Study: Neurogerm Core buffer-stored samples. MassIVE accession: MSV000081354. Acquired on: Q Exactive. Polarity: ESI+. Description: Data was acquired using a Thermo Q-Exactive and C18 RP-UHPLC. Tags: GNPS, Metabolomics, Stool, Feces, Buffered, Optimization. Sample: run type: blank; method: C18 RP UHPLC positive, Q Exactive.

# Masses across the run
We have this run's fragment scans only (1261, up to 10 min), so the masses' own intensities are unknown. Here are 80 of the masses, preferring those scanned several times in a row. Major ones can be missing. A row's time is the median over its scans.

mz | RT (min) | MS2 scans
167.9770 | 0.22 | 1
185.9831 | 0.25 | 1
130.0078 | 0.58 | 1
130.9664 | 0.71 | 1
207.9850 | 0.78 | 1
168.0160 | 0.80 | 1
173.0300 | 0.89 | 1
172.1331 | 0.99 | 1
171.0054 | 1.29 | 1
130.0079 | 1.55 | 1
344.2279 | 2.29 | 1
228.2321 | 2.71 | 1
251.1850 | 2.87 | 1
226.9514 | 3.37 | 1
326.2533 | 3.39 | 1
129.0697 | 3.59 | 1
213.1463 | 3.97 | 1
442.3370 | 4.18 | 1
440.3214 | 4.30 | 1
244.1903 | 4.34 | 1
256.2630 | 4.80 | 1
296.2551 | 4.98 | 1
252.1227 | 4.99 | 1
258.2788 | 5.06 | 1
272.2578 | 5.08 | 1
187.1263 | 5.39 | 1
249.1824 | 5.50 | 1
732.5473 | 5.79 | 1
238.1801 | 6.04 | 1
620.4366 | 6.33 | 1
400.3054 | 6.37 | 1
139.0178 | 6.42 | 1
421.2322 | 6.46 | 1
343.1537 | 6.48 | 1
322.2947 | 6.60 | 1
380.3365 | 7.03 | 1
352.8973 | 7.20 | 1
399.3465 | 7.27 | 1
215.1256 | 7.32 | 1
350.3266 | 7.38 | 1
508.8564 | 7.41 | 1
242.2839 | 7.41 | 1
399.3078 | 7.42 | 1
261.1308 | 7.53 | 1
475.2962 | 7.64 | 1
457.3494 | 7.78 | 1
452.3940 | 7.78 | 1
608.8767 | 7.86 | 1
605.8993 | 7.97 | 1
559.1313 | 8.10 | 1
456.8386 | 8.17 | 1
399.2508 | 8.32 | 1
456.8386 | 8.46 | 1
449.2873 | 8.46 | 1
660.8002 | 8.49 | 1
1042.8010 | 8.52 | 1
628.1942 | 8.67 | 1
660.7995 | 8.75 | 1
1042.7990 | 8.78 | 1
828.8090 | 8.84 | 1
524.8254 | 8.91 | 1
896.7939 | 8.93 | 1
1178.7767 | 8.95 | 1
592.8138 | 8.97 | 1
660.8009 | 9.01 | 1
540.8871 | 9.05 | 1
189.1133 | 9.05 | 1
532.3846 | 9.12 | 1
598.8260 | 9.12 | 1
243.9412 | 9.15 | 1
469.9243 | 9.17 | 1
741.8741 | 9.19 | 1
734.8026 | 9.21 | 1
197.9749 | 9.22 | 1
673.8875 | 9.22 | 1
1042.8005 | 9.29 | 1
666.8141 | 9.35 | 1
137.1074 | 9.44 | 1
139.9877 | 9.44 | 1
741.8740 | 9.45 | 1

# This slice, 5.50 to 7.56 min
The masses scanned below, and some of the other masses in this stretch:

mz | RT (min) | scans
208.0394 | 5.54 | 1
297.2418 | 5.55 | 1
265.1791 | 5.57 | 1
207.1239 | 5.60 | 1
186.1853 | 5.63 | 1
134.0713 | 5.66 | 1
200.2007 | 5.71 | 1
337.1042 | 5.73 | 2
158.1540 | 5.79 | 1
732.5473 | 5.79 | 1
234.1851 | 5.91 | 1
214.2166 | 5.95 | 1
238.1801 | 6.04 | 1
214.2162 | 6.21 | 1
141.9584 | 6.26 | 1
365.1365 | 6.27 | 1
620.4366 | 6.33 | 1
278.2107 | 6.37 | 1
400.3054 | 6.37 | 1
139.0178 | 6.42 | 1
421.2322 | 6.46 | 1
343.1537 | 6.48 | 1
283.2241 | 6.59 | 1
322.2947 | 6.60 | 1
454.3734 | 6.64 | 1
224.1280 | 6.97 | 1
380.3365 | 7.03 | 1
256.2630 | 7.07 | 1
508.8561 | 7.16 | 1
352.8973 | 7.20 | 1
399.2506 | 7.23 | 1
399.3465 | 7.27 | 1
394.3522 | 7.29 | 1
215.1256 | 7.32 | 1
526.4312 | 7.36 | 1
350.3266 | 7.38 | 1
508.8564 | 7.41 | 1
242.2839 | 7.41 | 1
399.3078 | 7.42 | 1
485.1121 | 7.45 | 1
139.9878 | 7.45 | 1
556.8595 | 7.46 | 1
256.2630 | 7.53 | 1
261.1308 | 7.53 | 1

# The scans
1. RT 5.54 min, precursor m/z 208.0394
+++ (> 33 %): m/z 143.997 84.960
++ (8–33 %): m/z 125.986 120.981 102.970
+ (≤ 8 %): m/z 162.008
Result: Reads as calcium adduct ion (CaC7H10N3O2+). (p = 0.80)

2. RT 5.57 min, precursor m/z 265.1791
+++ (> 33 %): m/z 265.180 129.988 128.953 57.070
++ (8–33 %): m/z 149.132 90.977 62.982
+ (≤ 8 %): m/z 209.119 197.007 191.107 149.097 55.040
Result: Ion formula probably C16H25O3+. This spectrum alone may not be enough to confirm it.

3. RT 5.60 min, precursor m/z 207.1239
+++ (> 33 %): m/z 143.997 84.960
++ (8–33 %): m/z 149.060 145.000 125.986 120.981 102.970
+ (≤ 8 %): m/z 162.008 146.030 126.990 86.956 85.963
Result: Composition C10H15N4O+; not identified further. This scan alone may not settle the call. Much of the strong signal is not assigned to this ion.

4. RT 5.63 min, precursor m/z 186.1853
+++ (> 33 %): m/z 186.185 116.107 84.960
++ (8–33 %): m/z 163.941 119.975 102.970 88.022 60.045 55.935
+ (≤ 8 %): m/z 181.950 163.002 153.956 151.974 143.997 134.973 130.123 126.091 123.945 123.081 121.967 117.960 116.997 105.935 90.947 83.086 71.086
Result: Ion C11H24NO+, likely [M+H]+ of C11H23NO; structure open.

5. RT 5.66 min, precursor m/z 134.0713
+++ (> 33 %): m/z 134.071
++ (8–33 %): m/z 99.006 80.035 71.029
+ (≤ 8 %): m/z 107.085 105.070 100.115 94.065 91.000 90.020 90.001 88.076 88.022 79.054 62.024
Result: Ion formula probably C7H8N3+.

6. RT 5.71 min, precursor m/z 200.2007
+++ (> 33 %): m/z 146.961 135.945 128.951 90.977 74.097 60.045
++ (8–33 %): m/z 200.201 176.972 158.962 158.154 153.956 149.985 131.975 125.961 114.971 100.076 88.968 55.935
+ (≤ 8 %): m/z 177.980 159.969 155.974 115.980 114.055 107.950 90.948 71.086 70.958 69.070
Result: Ion C12H26NO+, likely [M+H]+ of C12H25NO; structure open. Much of the strong signal is not assigned to this ion.

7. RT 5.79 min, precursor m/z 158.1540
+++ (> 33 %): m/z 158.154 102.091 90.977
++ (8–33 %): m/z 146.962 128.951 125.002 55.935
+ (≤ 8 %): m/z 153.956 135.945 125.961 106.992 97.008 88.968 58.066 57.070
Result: Ion C9H20NO+, likely [M+H]+ of C9H19NO; structure open.

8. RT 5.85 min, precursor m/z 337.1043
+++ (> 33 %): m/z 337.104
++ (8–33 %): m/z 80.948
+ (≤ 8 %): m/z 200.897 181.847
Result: Composition C18H18NaO5+; not identified further. This ion alone may not settle the call.

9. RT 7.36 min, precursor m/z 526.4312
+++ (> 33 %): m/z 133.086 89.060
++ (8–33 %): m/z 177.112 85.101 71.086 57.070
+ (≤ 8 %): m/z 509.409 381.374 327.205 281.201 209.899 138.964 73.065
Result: [M+NH4]+ of C27H56O8; a weak lead is CCCCCCCCCCCCCOCCOCCOCCOCCOCCOCCOCCO or something close to it. (p = 0.70). Likely class: Organooxygen compounds.
Peak formulas, by exact mass: 57.070 C4H9+ | 71.086 C5H11+ | 73.065 C4H9O+ | 85.101 C6H13+ | 381.374 C25H49O2+

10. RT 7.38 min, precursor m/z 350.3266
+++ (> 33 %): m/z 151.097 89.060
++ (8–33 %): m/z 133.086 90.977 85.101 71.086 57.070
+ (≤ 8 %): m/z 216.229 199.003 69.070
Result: [M+NH4]+ of C19H40O4; a weak lead is 2-[2-(2-tridecoxyethoxy)ethoxy]ethanol, CCCCCCCCCCCCCOCCOCCOCCO or something close to it. (p = 0.57).
Peak formulas, by exact mass: 57.070 C4H9+ | 69.070 C5H9+ | 71.086 C5H11+ | 85.101 C6H13+ | 151.097 C6H15O4+

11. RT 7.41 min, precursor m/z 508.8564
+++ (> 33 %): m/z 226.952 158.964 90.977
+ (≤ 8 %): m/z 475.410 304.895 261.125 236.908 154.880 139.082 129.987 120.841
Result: Likely inorganic or metal-containing ion. (p = 0.80)

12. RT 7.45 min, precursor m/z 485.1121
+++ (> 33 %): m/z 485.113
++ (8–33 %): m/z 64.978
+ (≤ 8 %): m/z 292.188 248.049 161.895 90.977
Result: Ion formula probably C23H21F3N2NaO3S+. This ion alone may not settle the call.

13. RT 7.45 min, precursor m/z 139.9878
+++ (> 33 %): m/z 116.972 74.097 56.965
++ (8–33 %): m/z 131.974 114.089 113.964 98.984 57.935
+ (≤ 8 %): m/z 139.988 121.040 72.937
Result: Likely inorganic or metal-containing ion. (p = 0.80)

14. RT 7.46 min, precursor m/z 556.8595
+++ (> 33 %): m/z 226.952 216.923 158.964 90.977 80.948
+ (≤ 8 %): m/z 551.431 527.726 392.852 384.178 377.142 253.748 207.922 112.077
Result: Likely inorganic or metal-containing ion. (p = 0.80)

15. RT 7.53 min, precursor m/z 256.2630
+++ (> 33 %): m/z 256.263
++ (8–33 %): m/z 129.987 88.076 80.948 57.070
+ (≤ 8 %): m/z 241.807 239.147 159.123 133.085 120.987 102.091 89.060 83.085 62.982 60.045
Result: Ion C16H34NO+, likely [M+H]+ of C16H33NO; structure open.

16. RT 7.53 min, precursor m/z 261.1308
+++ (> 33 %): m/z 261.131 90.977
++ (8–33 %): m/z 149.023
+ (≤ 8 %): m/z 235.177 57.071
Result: Composition C10H22NaO6+; not identified further. This ion alone may not settle the call. Much of the strong signal is not assigned to this ion.

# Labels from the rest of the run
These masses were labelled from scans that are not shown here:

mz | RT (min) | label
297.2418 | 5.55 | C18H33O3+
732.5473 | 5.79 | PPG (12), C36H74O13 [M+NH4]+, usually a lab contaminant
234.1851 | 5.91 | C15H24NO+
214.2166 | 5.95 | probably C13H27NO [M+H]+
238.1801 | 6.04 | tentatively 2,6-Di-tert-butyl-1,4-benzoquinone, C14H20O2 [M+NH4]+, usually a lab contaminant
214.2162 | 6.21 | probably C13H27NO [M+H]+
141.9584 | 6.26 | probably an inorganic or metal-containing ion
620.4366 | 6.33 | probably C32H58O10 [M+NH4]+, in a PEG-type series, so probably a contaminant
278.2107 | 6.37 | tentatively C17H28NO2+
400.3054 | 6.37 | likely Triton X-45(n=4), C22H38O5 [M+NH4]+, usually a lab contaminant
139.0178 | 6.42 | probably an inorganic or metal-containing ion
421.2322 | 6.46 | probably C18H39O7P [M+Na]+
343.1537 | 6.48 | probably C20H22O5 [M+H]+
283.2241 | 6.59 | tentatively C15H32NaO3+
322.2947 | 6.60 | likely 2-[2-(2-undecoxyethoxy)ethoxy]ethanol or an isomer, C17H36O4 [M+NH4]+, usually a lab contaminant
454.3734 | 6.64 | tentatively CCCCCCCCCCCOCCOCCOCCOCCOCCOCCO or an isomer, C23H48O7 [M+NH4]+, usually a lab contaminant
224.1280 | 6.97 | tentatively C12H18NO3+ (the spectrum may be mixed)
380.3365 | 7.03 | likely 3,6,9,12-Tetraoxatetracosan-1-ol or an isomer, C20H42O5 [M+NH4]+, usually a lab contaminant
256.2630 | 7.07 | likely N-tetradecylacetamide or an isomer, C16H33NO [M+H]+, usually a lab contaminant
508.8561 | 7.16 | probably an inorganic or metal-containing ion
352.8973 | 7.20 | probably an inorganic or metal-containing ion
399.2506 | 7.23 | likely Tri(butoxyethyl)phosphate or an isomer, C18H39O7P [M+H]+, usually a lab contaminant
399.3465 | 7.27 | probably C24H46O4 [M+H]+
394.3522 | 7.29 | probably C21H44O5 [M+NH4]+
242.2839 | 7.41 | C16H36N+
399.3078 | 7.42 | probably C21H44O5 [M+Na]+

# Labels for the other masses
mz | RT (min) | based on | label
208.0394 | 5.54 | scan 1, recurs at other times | probably a calcium adduct ion (perhaps background, or a peak's tail)
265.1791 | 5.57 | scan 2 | tentatively C16H25O3+
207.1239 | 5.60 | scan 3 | probably C10H15N4O+ (the spectrum may be mixed)
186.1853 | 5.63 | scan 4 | probably C11H23NO [M+H]+
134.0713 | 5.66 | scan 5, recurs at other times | tentatively C7H8N3+ (perhaps background, or a peak's tail)
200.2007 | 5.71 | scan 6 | probably C12H25NO [M+H]+ (the spectrum may be mixed)
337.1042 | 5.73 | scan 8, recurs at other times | probably C18H18NaO5+ (perhaps background, or a peak's tail)
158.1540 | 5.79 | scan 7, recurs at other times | probably C9H19NO [M+H]+ (perhaps background, or a peak's tail)
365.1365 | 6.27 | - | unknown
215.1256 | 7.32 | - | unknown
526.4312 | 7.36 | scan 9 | tentatively CCCCCCCCCCCCCOCCOCCOCCOCCOCCOCCOCCO or an isomer, C27H56O8 [M+NH4]+, usually a lab contaminant
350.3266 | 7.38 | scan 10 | tentatively 2-[2-(2-tridecoxyethoxy)ethoxy]ethanol or an isomer, C19H40O4 [M+NH4]+, usually a lab contaminant
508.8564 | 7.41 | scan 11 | probably an inorganic or metal-containing ion
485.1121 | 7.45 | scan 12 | tentatively C23H21F3N2NaO3S+
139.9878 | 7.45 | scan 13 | probably an inorganic or metal-containing ion
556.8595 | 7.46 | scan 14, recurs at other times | probably an inorganic or metal-containing ion (perhaps background, or a peak's tail)
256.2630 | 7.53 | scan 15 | probably C16H33NO [M+H]+
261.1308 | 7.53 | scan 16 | probably C10H22NaO6+ (the spectrum may be mixed)